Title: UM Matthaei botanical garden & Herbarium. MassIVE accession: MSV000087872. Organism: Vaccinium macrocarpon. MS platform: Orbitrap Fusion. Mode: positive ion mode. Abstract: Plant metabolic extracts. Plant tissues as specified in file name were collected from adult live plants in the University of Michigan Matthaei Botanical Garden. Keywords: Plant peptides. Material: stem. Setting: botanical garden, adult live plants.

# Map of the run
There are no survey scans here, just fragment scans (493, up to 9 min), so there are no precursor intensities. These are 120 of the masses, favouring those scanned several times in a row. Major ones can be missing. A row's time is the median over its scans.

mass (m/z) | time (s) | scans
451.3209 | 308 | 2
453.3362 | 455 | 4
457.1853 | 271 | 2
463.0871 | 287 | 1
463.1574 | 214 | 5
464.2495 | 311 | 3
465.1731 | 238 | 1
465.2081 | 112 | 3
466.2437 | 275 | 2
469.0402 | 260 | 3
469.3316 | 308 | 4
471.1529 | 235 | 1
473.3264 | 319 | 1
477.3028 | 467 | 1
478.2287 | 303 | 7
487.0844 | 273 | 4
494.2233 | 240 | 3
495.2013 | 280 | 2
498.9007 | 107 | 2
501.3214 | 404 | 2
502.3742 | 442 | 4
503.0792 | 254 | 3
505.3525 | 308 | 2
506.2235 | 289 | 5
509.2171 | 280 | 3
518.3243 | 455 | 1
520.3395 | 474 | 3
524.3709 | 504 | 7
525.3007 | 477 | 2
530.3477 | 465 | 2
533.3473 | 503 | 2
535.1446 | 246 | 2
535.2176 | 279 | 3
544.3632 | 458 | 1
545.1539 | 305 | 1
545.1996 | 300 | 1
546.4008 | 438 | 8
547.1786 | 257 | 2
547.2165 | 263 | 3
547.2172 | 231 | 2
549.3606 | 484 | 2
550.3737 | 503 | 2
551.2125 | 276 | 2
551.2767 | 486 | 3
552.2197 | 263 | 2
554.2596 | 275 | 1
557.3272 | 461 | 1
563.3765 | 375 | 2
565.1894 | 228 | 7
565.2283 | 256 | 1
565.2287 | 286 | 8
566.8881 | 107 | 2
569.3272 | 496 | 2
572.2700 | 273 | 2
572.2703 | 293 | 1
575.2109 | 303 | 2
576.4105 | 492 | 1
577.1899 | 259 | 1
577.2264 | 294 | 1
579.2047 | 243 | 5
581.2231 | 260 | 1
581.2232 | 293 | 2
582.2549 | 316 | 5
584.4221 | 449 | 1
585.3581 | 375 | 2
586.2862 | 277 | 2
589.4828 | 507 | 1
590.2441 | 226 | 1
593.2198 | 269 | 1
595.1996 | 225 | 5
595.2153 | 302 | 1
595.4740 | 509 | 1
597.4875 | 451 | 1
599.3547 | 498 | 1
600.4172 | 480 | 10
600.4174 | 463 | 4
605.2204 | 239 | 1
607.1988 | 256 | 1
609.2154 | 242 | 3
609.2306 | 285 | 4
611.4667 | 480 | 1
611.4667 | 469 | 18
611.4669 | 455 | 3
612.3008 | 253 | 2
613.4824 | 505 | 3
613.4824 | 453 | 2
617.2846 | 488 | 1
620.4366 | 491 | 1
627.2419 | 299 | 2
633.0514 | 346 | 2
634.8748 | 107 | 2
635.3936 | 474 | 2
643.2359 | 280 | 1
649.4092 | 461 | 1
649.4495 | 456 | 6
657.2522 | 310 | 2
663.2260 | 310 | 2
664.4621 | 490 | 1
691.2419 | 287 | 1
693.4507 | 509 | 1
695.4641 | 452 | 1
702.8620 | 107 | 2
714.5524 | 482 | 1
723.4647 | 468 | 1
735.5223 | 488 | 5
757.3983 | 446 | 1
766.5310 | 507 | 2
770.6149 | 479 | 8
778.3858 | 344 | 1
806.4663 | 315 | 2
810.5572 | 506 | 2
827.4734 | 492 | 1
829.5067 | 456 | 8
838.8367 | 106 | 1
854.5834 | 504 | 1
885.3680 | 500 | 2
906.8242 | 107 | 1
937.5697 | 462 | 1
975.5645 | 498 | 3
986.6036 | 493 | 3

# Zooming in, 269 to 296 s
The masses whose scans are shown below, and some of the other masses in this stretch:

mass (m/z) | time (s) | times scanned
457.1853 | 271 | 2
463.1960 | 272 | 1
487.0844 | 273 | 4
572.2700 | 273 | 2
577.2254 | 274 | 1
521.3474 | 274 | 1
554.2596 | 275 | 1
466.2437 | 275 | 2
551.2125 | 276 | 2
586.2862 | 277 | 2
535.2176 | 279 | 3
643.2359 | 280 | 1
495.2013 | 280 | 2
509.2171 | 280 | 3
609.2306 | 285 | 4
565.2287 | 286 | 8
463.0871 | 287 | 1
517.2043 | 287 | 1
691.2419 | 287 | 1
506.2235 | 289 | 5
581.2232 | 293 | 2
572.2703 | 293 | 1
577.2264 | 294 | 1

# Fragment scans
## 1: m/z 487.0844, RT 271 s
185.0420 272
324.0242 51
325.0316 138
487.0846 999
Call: [M+Na]+ of C21H20O12; a weak lead is Hyperoside, O=c1c(OC2OC(CO)C(O)C(O)C2O)c(-c2ccc(O)c(O)c2)oc2cc(O)cc(O)c12 or something close to it. (p = 0.65).
Peak assignments:
- m/z 487.0846 C21H20NaO12+ (precursor)
- m/z 325.0316 C15H10NaO7+
- m/z 324.0242 C15H9NaO7+•
- m/z 185.0420 C6H10NaO5+

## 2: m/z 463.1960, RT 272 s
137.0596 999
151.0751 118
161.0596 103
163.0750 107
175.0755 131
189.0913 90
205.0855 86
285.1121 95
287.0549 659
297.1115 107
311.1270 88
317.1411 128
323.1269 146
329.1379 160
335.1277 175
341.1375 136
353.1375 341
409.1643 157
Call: Best ion formula, uncertain: C24H31O9+. (p = 0.81).
Peak assignments:
- m/z 409.1643 C24H25O6+ loss of 3 H2O
- m/z 353.1375 C21H21O5+
- m/z 341.1375 C20H21O5+
- m/z 335.1277 C21H19O4+
- m/z 329.1379 C19H21O5+
- m/z 311.1270 C19H19O4+
- m/z 297.1115 C18H17O4+
- m/z 287.0549 C15H11O6+
- m/z 285.1121 C17H17O4+
- m/z 205.0855 C12H13O3+
- m/z 189.0913 C12H13O2+
- m/z 175.0755 C11H11O2+
- m/z 163.0750 C10H11O2+
- m/z 161.0596 C10H9O2+
- m/z 151.0751 C9H11O2+
- m/z 137.0596 C8H9O2+

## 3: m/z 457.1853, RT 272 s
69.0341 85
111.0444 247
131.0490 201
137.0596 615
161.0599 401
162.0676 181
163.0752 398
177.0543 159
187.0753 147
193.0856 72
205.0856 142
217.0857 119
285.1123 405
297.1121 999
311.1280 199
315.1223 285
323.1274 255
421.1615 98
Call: Ion formula C25H29O8+; adduct and structure open. (p = 0.93).
Peak assignments:
- m/z 323.1274 C20H19O4+
- m/z 315.1223 C18H19O5+
- m/z 311.1280 C19H19O4+
- m/z 297.1121 C18H17O4+
- m/z 285.1123 C17H17O4+
- m/z 217.0857 C13H13O3+
- m/z 205.0856 C12H13O3+
- m/z 193.0856 C11H13O3+
- m/z 187.0753 C12H11O2+
- m/z 177.0543 C10H9O3+
- m/z 163.0752 C10H11O2+
- m/z 162.0676 C10H10O2+•
- m/z 161.0599 C10H9O2+
- m/z 137.0596 C8H9O2+
- m/z 131.0490 C9H7O+
- m/z 111.0444 C6H7O2+
- m/z 69.0341 C4H5O+

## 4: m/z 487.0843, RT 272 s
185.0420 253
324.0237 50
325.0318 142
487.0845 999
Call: [M+Na]+ of C21H20O12; a weak lead is Hyperoside, O=c1c(OC2OC(CO)C(O)C(O)C2O)c(-c2ccc(O)c(O)c2)oc2cc(O)cc(O)c12 or something close to it. (p = 0.65).
Peak assignments:
- m/z 487.0845 C21H20NaO12+ (precursor)
- m/z 325.0318 C15H10NaO7+
- m/z 324.0237 C15H9NaO7+•
- m/z 185.0420 C6H10NaO5+

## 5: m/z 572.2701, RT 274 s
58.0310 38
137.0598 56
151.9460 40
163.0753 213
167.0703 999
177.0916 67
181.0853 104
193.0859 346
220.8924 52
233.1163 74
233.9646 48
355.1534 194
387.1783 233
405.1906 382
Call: [M+NH4]+ of C27H38O12; a weak lead is Ssioriside, COc1cc(CC(CO)C(COC2OCC(O)C(O)C2O)Cc2cc(OC)c(O)c(OC)c2)cc(OC)c1O or something close to it. (p = 0.66). Likely class: Lignan glycosides.
Peak assignments:
- m/z 405.1906 C22H29O7+
- m/z 233.1163 C14H17O3+
- m/z 193.0859 C11H13O3+
- m/z 181.0853 C10H13O3+
- m/z 177.0916 C11H13O2+
- m/z 167.0703 C9H11O3+
- m/z 163.0753 C10H11O2+
- m/z 137.0598 C8H9O2+

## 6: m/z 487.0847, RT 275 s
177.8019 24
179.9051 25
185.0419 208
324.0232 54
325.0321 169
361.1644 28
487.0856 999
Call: [M+Na]+ of C21H20O12; a weak lead is Hyperoside, O=c1c(OC2OC(CO)C(O)C(O)C2O)c(-c2ccc(O)c(O)c2)oc2cc(O)cc(O)c12 or something close to it. (p = 0.64).
Peak assignments:
- m/z 487.0856 C21H20NaO12+ (precursor)
- m/z 325.0321 C15H10NaO7+
- m/z 324.0232 C15H9NaO7+•
- m/z 185.0419 C6H10NaO5+

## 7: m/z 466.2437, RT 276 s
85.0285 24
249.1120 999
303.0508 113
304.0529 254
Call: Best ion formula, uncertain: C24H36NO8+. (p = 0.59).
Peak assignments:
- m/z 249.1120 C14H17O4+

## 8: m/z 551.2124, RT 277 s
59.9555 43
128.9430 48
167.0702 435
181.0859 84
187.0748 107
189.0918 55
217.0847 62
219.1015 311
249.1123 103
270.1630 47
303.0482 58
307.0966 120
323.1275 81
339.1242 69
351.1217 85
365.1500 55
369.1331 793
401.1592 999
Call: Ion formula C27H35O12+; adduct and structure open. (p = 0.99).
Peak assignments:
- m/z 401.1592 C22H25O7+
- m/z 369.1331 C21H21O6+
- m/z 339.1242 C20H19O5+
- m/z 323.1275 C20H19O4+
- m/z 249.1123 C14H17O4+
- m/z 219.1015 C13H15O3+
- m/z 189.0918 C12H13O2+
- m/z 187.0748 C12H11O2+
- m/z 181.0859 C10H13O3+
- m/z 167.0702 C9H11O3+
Possible structures for C27H34O12 [M+H]+ (probability):
- COc1cc(C2OCC3C(c4cc(OC)c(OC5OCC(O)C(O)C5O)c(OC)c4)OCC23)cc(OC)c1O, p=0.10
- something else, p=0.90

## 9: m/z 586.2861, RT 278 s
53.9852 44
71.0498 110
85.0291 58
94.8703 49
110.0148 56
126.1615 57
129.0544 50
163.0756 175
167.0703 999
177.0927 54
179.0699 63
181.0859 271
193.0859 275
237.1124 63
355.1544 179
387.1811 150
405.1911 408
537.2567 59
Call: Likely formula C28H40O12 ([M+NH4]+, ion C28H44NO12+). (p = 0.98).
Peak assignments:
- m/z 405.1911 C22H29O7+
- m/z 237.1124 C13H17O4+
- m/z 193.0859 C11H13O3+
- m/z 181.0859 C10H13O3+
- m/z 179.0699 C10H11O3+
- m/z 167.0703 C9H11O3+
- m/z 163.0756 C10H11O2+
- m/z 129.0544 C6H9O3+
- m/z 85.0291 C4H5O2+
- m/z 71.0498 C4H7O+
Possible structures for C28H40O12 [M+NH4]+ (probability):
- COc1cc(CC(CO)C(COC2OC(C)C(O)C(O)C2O)Cc2cc(OC)c(O)c(OC)c2)cc(OC)c1O, p=0.45
- something else, p=0.55

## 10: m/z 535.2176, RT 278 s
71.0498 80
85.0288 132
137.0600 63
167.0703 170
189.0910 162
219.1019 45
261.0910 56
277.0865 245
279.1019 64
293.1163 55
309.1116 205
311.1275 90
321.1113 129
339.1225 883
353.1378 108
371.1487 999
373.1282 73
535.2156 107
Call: Likely formula C27H34O11 ([M+H]+, ion C27H35O11+). (p = 0.83).
Peak assignments:
- m/z 535.2156 C27H35O11+ (precursor)
- m/z 373.1282 C20H21O7+
- m/z 371.1487 C21H23O6+
- m/z 353.1378 C21H21O5+
- m/z 339.1225 C20H19O5+
- m/z 311.1275 C19H19O4+
- m/z 309.1116 C19H17O4+
- m/z 293.1163 C19H17O3+
- m/z 279.1019 C18H15O3+
- m/z 277.0865 C18H13O3+
- m/z 261.0910 C18H13O2+
- m/z 219.1019 C13H15O3+
- m/z 189.0910 C12H13O2+
- m/z 167.0703 C9H11O3+
- m/z 137.0600 C8H9O2+
- m/z 85.0288 C4H5O2+
- m/z 71.0498 C4H7O+

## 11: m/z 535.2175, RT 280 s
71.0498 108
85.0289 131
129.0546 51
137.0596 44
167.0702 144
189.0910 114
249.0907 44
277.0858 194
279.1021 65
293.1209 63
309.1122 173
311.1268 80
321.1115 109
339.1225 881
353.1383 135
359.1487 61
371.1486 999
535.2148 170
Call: Likely formula C27H34O11 ([M+H]+, ion C27H35O11+). (p = 0.83).
Peak assignments:
- m/z 535.2148 C27H35O11+ (precursor)
- m/z 371.1486 C21H23O6+
- m/z 359.1487 C20H23O6+
- m/z 353.1383 C21H21O5+
- m/z 339.1225 C20H19O5+
- m/z 311.1268 C19H19O4+
- m/z 309.1122 C19H17O4+
- m/z 279.1021 C18H15O3+
- m/z 277.0858 C18H13O3+
- m/z 249.0907 C17H13O2+
- m/z 189.0910 C12H13O2+
- m/z 167.0702 C9H11O3+
- m/z 137.0596 C8H9O2+
- m/z 129.0546 C6H9O3+
- m/z 85.0289 C4H5O2+
- m/z 71.0498 C4H7O+

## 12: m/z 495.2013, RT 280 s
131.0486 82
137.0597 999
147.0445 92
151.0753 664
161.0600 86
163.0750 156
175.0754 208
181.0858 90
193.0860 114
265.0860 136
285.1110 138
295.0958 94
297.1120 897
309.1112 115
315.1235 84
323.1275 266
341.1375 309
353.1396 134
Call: Best ion formula, uncertain: C28H31O8+. (p = 0.78).
Peak assignments:
- m/z 353.1396 C21H21O5+
- m/z 341.1375 C20H21O5+
- m/z 323.1275 C20H19O4+
- m/z 315.1235 C18H19O5+
- m/z 309.1112 C19H17O4+
- m/z 297.1120 C18H17O4+
- m/z 295.0958 C18H15O4+
- m/z 285.1110 C17H17O4+
- m/z 265.0860 C17H13O3+
- m/z 193.0860 C11H13O3+
- m/z 181.0858 C10H13O3+
- m/z 175.0754 C11H11O2+
- m/z 163.0750 C10H11O2+
- m/z 161.0600 C10H9O2+
- m/z 151.0753 C9H11O2+
- m/z 147.0445 C9H7O2+
- m/z 137.0597 C8H9O2+
- m/z 131.0486 C9H7O+

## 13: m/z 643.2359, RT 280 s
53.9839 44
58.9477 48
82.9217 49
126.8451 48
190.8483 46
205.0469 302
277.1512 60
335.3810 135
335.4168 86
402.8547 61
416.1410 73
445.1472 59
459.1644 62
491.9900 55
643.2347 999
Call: Best ion formula, uncertain: C31H40NaO13+.

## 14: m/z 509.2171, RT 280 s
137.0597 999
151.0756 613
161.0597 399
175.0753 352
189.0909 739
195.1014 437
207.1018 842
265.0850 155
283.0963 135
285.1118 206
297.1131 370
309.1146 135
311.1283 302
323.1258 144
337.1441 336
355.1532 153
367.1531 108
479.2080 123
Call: Likely formula C29H32O8 ([M+H]+, ion C29H33O8+). (p = 0.85).
Peak assignments:
- m/z 479.2080 C28H31O7+ loss of CH2O
- m/z 367.1531 C22H23O5+
- m/z 355.1532 C21H23O5+
- m/z 337.1441 C21H21O4+
- m/z 311.1283 C19H19O4+
- m/z 297.1131 C18H17O4+
- m/z 285.1118 C17H17O4+
- m/z 283.0963 C17H15O4+
- m/z 265.0850 C17H13O3+
- m/z 207.1018 C12H15O3+
- m/z 195.1014 C11H15O3+
- m/z 189.0909 C12H13O2+
- m/z 175.0753 C11H11O2+
- m/z 161.0597 C10H9O2+
- m/z 151.0756 C9H11O2+
- m/z 137.0597 C8H9O2+

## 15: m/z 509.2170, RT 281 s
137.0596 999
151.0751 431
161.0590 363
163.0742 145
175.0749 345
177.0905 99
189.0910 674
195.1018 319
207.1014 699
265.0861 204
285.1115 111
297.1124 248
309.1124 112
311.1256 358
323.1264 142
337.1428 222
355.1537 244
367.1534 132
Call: Likely formula C29H32O8 ([M+H]+, ion C29H33O8+). (p = 0.85).
Peak assignments:
- m/z 367.1534 C22H23O5+
- m/z 355.1537 C21H23O5+
- m/z 337.1428 C21H21O4+
- m/z 323.1264 C20H19O4+
- m/z 309.1124 C19H17O4+
- m/z 297.1124 C18H17O4+
- m/z 285.1115 C17H17O4+
- m/z 265.0861 C17H13O3+
- m/z 207.1014 C12H15O3+
- m/z 195.1018 C11H15O3+
- m/z 189.0910 C12H13O2+
- m/z 177.0905 C11H13O2+
- m/z 175.0749 C11H11O2+
- m/z 161.0590 C10H9O2+
- m/z 151.0751 C9H11O2+
- m/z 137.0596 C8H9O2+

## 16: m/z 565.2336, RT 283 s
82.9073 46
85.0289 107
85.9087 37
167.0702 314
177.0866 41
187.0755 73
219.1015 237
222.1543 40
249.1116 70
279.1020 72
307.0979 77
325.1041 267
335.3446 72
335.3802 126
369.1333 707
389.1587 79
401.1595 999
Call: By mass alone: 85.0289 C4H5O2+. Candidate ion formulas, none certain: C22H37N4O13+ 0.08. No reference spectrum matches.

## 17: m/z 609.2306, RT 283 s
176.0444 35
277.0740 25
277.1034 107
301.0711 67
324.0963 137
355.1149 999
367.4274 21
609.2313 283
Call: Likely formula C31H38O11 ([M+Na]+, ion C31H38NaO11+). (p = 0.96).
Peak assignments:
- m/z 609.2313 C31H38NaO11+ (precursor)
- m/z 355.1149 C18H20NaO6+
- m/z 324.0963 C17H17NaO5+•
- m/z 301.0711 C16H13O6+

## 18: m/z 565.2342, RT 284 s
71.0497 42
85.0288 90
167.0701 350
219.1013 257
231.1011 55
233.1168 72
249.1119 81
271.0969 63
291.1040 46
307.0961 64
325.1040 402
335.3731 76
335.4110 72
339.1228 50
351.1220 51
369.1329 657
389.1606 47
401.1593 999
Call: By mass alone: 85.0288 C4H5O2+. Candidate ion formulas, none certain: C22H37N4O13+ 0.18. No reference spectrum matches.

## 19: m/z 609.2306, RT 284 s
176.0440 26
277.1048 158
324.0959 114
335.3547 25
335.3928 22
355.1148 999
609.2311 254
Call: Likely formula C31H38O11 ([M+Na]+, ion C31H38NaO11+). (p = 0.97).
Peak assignments:
- m/z 609.2311 C31H38NaO11+ (precursor)
- m/z 355.1148 C18H20NaO6+
- m/z 324.0959 C17H17NaO5+•
- m/z 277.1048 C13H18NaO5+

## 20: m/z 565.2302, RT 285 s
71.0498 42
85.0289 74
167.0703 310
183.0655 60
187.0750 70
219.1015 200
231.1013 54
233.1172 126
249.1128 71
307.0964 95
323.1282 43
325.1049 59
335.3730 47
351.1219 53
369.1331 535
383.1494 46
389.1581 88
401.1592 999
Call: Likely formula C28H36O12 ([M+H]+, ion C28H37O12+). (p = 0.79).
Peak assignments:
- m/z 401.1592 C22H25O7+
- m/z 389.1581 C21H25O7+
- m/z 383.1494 C22H23O6+
- m/z 369.1331 C21H21O6+
- m/z 323.1282 C20H19O4+
- m/z 307.0964 C19H15O4+
- m/z 249.1128 C14H17O4+
- m/z 233.1172 C14H17O3+
- m/z 231.1013 C14H15O3+
- m/z 219.1015 C13H15O3+
- m/z 187.0750 C12H11O2+
- m/z 183.0655 C9H11O4+
- m/z 167.0703 C9H11O3+
- m/z 85.0289 C4H5O2+
- m/z 71.0498 C4H7O+

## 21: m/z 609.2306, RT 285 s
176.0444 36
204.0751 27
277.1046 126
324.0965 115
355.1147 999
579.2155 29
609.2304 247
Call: Likely formula C31H38O11 ([M+Na]+, ion C31H38NaO11+). (p = 0.97).
Peak assignments:
- m/z 609.2304 C31H38NaO11+ (precursor)
- m/z 355.1147 C18H20NaO6+
- m/z 324.0965 C17H17NaO5+•
- m/z 277.1046 C13H18NaO5+

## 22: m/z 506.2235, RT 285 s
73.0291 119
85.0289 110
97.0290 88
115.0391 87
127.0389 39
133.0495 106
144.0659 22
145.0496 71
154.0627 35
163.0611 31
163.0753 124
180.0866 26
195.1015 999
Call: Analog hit: Gaultherin | COC(=O)c1ccccc1OC1OC(COC2OCC(O)C(O)C2O)C(O)C(O)C1O | [M+NH4]+ | delta +42.0470 | +C3H6. So [M+NH4]+ of C22H32O12. The formula is firmer than the structure.
Peak assignments:
- m/z 195.1015 C11H15O3+
- m/z 163.0753 C10H11O2+
- m/z 163.0611 C6H11O5+
- m/z 145.0496 C6H9O4+
- m/z 133.0495 C5H9O4+
- m/z 127.0389 C6H7O3+
- m/z 115.0391 C5H7O3+
- m/z 97.0290 C5H5O2+
- m/z 85.0289 C4H5O2+
- m/z 73.0291 C3H5O2+

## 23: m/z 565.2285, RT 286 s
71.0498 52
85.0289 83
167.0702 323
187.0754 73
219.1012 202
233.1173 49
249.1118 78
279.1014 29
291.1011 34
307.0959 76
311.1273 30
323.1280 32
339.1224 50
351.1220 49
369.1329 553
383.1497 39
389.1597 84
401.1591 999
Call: Likely formula C28H36O12 ([M+H]+, ion C28H37O12+). (p = 0.79).
Peak assignments:
- m/z 401.1591 C22H25O7+
- m/z 389.1597 C21H25O7+
- m/z 369.1329 C21H21O6+
- m/z 339.1224 C20H19O5+
- m/z 307.0959 C19H15O4+
- m/z 249.1118 C14H17O4+
- m/z 233.1173 C14H17O3+
- m/z 219.1012 C13H15O3+
- m/z 187.0754 C12H11O2+
- m/z 167.0702 C9H11O3+
- m/z 85.0289 C4H5O2+
- m/z 71.0498 C4H7O+

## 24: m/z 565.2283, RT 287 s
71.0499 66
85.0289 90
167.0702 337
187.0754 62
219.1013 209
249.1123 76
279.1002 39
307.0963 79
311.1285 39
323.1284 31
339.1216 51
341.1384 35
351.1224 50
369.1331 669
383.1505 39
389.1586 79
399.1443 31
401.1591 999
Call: Likely formula C28H36O12 ([M+H]+, ion C28H37O12+). (p = 0.80).
Peak assignments:
- m/z 401.1591 C22H25O7+
- m/z 389.1586 C21H25O7+
- m/z 369.1331 C21H21O6+
- m/z 339.1216 C20H19O5+
- m/z 307.0963 C19H15O4+
- m/z 249.1123 C14H17O4+
- m/z 219.1013 C13H15O3+
- m/z 187.0754 C12H11O2+
- m/z 167.0702 C9H11O3+
- m/z 85.0289 C4H5O2+
- m/z 71.0499 C4H7O+

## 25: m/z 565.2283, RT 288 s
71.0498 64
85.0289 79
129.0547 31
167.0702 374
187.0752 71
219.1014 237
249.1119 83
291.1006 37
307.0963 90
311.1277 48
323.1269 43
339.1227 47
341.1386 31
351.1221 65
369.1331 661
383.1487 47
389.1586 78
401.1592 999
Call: Likely formula C28H36O12 ([M+H]+, ion C28H37O12+). (p = 0.80).
Peak assignments:
- m/z 401.1592 C22H25O7+
- m/z 389.1586 C21H25O7+
- m/z 383.1487 C22H23O6+
- m/z 369.1331 C21H21O6+
- m/z 339.1227 C20H19O5+
- m/z 323.1269 C20H19O4+
- m/z 311.1277 C19H19O4+
- m/z 307.0963 C19H15O4+
- m/z 249.1119 C14H17O4+
- m/z 219.1014 C13H15O3+
- m/z 187.0752 C12H11O2+
- m/z 167.0702 C9H11O3+
- m/z 85.0289 C4H5O2+
- m/z 71.0498 C4H7O+

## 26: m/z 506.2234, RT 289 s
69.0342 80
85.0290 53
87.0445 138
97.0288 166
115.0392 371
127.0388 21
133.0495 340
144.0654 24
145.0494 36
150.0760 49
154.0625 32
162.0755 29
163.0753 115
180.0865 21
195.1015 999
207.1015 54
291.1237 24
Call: Likely formula C22H32O12 ([M+NH4]+, ion C22H36NO12+). (p = 0.98). Likely class: Organooxygen compounds.
Peak assignments:
- m/z 207.1015 C12H15O3+
- m/z 195.1015 C11H15O3+
- m/z 163.0753 C10H11O2+
- m/z 150.0760 C5H12NO4+
- m/z 133.0495 C5H9O4+
- m/z 115.0392 C5H7O3+
- m/z 97.0288 C5H5O2+
- m/z 87.0445 C4H7O2+
- m/z 85.0290 C4H5O2+
- m/z 69.0342 C4H5O+
Possible structures for C22H32O12 [M+NH4]+ (probability):
- C=CCc1cc(OC)c(OC2OC(COC3OCC(O)(CO)C3O)C(O)C(O)C2O)c(OC)c1 (in silico), p=0.19
- something else, p=0.81

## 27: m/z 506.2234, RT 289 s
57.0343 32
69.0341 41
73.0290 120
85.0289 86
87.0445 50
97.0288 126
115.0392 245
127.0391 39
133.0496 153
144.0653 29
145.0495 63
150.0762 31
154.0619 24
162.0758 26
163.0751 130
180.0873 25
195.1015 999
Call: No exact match. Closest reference: Gaultherin, COC(=O)c1ccccc1OC1OC(COC2OCC(O)C(O)C2O)C(O)C(O)C1O ([M+NH4]+ 464.1763), shifted by +42.0470 (+C3H6). Ion C22H36NO12+, neutral C22H32O12. Treat the relationship as a lead only.
Peak assignments:
- m/z 195.1015 C11H15O3+
- m/z 163.0751 C10H11O2+
- m/z 145.0495 C6H9O4+
- m/z 133.0496 C5H9O4+
- m/z 127.0391 C6H7O3+
- m/z 115.0392 C5H7O3+
- m/z 97.0288 C5H5O2+
- m/z 87.0445 C4H7O2+
- m/z 85.0289 C4H5O2+
- m/z 73.0290 C3H5O2+
- m/z 69.0341 C4H5O+
- m/z 57.0343 C3H5O+

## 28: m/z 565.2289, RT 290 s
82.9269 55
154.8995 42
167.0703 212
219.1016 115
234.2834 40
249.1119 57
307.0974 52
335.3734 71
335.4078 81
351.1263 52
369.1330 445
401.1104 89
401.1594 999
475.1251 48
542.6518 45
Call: Likely formula C28H36O12 ([M+H]+, ion C28H37O12+). (p = 0.76).
Peak assignments:
- m/z 401.1594 C22H25O7+
- m/z 401.1104 C17H21O11+
- m/z 369.1330 C21H21O6+
- m/z 307.0974 C19H15O4+
- m/z 249.1119 C14H17O4+
- m/z 219.1016 C13H15O3+
- m/z 167.0703 C9H11O3+

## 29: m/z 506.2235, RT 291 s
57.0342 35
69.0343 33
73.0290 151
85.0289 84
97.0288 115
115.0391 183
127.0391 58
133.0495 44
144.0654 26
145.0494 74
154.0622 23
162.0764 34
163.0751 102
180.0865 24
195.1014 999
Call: Level 3: related to the [M+NH4]+ ion of Gaultherin, COC(=O)c1ccccc1OC1OC(COC2OCC(O)C(O)C2O)C(O)C(O)C1O, with +C3H6 (+42.0470 Da). Ion C22H36NO12+, neutral C22H32O12. The link is tentative.
Peak assignments:
- m/z 195.1014 C11H15O3+
- m/z 163.0751 C10H11O2+
- m/z 145.0494 C6H9O4+
- m/z 133.0495 C5H9O4+
- m/z 127.0391 C6H7O3+
- m/z 115.0391 C5H7O3+
- m/z 97.0288 C5H5O2+
- m/z 85.0289 C4H5O2+
- m/z 73.0290 C3H5O2+
- m/z 69.0343 C4H5O+
- m/z 57.0342 C3H5O+

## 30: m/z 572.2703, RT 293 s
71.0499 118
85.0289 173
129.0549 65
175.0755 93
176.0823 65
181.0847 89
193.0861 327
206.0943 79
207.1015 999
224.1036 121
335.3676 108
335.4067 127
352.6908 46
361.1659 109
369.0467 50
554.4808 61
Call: Likely formula C27H38O12 ([M+NH4]+, ion C27H42NO12+). A better scan would help confirm this. (p = 0.89).
Peak assignments:
- m/z 361.1659 C20H25O6+
- m/z 224.1036 C12H16O4+•
- m/z 207.1015 C12H15O3+
- m/z 193.0861 C11H13O3+
- m/z 175.0755 C11H11O2+
- m/z 129.0549 C6H9O3+
- m/z 85.0289 C4H5O2+
- m/z 71.0499 C4H7O+
Possible structures for C27H38O12 [M+NH4]+ (probability):
- COc1cc(CC(CO)Oc2c(OC)cc(CCCO)cc2OC)ccc1OC1OC(CO)C(O)C(O)C1O (in silico), p=0.12
- something else, p=0.88

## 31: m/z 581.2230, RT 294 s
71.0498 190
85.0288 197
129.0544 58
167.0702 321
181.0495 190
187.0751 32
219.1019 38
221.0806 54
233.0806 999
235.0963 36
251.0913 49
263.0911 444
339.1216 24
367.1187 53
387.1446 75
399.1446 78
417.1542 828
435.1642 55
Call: Likely formula C28H36O13 ([M+H]+, ion C28H37O13+). (p = 0.96). Likely class: Lignan glycosides.
Peak assignments:
- m/z 435.1642 C22H27O9+
- m/z 417.1542 C22H25O8+
- m/z 399.1446 C22H23O7+
- m/z 387.1446 C21H23O7+
- m/z 263.0911 C14H15O5+
- m/z 251.0913 C13H15O5+
- m/z 233.0806 C13H13O4+
- m/z 221.0806 C12H13O4+
- m/z 181.0495 C9H9O4+
- m/z 167.0702 C9H11O3+
- m/z 129.0544 C6H9O3+
- m/z 85.0288 C4H5O2+
- m/z 71.0498 C4H7O+

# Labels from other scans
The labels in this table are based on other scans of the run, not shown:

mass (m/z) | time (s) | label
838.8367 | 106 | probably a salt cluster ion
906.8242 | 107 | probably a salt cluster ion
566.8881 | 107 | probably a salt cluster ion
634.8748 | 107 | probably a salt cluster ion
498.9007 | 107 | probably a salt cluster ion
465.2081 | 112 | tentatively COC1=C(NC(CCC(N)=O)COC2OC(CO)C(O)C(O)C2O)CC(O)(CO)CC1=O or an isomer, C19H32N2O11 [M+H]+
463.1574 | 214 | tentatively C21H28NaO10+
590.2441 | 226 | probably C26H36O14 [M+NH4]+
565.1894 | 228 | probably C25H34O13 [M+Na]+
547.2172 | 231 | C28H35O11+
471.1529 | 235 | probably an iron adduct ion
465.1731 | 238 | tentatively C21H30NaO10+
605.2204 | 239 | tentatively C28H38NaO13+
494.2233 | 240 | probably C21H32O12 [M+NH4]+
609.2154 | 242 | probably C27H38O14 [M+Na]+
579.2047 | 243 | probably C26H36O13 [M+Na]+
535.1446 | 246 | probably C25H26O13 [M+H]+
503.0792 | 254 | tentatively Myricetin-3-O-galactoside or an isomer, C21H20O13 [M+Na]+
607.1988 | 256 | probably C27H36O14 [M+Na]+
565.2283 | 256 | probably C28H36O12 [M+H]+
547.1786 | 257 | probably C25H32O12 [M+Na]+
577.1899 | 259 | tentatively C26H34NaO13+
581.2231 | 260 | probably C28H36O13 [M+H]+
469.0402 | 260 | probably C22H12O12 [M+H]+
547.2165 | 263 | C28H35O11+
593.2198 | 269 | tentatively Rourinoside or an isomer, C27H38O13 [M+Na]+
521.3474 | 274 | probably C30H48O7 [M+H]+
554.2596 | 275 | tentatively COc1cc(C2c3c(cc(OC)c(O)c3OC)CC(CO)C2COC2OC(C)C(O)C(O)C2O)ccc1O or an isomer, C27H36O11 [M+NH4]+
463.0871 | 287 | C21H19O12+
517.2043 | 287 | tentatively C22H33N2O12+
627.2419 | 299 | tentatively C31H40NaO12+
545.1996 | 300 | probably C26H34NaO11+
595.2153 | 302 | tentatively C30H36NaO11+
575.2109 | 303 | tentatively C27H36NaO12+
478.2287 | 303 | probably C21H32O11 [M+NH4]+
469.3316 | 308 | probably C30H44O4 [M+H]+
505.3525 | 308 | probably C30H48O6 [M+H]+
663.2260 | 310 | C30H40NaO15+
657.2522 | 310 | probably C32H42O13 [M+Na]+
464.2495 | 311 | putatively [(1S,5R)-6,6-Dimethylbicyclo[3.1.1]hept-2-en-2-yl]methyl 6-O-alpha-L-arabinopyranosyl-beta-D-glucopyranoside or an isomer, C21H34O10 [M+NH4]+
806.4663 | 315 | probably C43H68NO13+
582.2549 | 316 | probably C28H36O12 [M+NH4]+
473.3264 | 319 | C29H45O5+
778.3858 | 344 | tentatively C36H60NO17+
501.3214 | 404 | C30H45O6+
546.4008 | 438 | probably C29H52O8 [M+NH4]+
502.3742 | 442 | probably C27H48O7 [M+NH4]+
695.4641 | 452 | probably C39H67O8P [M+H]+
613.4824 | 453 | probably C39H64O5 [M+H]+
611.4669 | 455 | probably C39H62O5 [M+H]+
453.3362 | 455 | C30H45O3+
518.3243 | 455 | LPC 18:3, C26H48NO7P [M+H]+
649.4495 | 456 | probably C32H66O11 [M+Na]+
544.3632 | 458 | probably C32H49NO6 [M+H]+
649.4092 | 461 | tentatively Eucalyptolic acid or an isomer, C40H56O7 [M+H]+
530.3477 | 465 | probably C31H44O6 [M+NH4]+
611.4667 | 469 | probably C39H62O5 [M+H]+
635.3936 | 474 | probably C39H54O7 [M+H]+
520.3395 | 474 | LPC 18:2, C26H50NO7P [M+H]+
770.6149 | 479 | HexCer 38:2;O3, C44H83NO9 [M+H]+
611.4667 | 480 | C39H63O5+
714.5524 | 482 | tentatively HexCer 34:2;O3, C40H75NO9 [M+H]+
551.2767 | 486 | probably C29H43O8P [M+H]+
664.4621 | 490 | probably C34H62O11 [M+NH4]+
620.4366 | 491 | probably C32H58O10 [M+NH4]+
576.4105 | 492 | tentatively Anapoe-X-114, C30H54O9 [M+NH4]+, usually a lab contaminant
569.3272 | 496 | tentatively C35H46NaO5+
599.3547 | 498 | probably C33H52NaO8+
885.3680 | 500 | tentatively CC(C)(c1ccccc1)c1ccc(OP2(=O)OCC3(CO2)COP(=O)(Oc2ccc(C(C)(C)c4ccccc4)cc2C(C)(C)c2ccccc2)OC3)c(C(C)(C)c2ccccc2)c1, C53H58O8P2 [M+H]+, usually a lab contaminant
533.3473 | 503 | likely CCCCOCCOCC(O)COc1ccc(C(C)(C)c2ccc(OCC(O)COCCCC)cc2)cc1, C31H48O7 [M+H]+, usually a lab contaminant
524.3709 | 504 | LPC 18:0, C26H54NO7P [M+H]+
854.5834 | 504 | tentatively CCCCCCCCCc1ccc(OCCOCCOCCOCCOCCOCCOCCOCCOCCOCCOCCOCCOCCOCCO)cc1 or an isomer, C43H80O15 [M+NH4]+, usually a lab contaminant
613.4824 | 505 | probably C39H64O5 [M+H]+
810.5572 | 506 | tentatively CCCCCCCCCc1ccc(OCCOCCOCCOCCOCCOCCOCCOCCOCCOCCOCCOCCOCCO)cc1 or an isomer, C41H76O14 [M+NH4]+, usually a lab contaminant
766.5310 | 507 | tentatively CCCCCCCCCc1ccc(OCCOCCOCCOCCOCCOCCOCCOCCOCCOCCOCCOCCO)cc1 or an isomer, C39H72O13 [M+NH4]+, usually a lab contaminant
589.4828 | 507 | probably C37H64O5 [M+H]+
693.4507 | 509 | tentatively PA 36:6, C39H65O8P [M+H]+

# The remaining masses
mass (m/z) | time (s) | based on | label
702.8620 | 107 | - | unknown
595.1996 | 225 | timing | probably [M+Na]+ of the molecule that gives 590.2441 (C26H36O14)
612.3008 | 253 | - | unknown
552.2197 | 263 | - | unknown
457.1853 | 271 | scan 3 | C25H29O8+
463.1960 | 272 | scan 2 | tentatively C24H31O9+
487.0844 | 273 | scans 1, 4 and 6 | tentatively Hyperoside or an isomer, C21H20O12 [M+Na]+
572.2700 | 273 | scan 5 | tentatively Ssioriside or an isomer, C27H38O12 [M+NH4]+
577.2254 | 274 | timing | probably [M+Na]+ of the molecule that gives 572.2700 (tentatively Ssioriside or an isomer)
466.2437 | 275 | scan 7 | tentatively C24H36NO8+
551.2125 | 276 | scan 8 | C27H35O12+
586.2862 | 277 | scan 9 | probably C28H40O12 [M+NH4]+
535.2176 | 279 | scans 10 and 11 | probably C27H34O11 [M+H]+
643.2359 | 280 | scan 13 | tentatively C31H40NaO13+
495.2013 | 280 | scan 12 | tentatively C28H31O8+
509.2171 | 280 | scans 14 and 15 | probably C29H32O8 [M+H]+
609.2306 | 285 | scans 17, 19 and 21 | probably C31H38O11 [M+Na]+
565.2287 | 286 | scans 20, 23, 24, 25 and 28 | probably C28H36O12 [M+H]+
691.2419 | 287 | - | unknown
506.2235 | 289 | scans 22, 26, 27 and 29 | probably C22H32O12 [M+NH4]+
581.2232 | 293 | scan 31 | probably C28H36O13 [M+H]+
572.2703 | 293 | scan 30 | probably C27H38O12 [M+NH4]+
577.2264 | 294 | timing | probably [M+Na]+ of the molecule that gives 572.2703 (C27H38O12)
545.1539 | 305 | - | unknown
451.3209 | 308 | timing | probably [M+H-H2O]+ of the molecule that gives 469.3316 (C30H44O4)
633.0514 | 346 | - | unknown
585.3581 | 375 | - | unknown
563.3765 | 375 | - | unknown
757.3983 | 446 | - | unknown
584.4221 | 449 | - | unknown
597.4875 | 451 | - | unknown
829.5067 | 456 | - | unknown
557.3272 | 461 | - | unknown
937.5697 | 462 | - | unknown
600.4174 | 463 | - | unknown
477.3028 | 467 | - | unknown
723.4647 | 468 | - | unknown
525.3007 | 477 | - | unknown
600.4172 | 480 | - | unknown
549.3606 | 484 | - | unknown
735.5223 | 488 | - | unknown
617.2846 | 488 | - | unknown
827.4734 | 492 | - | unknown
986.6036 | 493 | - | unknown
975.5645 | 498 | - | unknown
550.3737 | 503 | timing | probably [M+NH4]+ of the molecule that gives 533.3473 (C31H48O7), usually a lab contaminant
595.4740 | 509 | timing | probably [M+H-H2O]+ of the molecule that gives 613.4824 (C39H64O5)

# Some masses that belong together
- At 226 s, 2 masses probably come from one molecule, C26H36O14: 590.2441 [M+NH4]+ and 595.1996 [M+Na]+.
- At 273 s, 2 masses probably come from one molecule, tentatively Ssioriside or an isomer (C27H38O12): 572.2700 [M+NH4]+ and 577.2254 [M+Na]+.
- At 293 s, 2 masses probably come from one molecule, C27H38O12: 572.2703 [M+NH4]+ and 577.2264 [M+Na]+.
- At 308 s, 2 masses probably come from one molecule, C30H44O4: 469.3316 [M+H]+ and 451.3209 [M+H-H2O]+.
- At 503 s, 2 masses probably come from one molecule, likely CCCCOCCOCC(O)COc1ccc(C(C)(C)c2ccc(OCC(O)COCCCC)cc2)cc1 (C31H48O7), usually a lab contaminant: 533.3473 [M+H]+ and 550.3737 [M+NH4]+.
- At 505 s, 2 masses probably come from one molecule, C39H64O5: 613.4824 [M+H]+ and 595.4740 [M+H-H2O]+.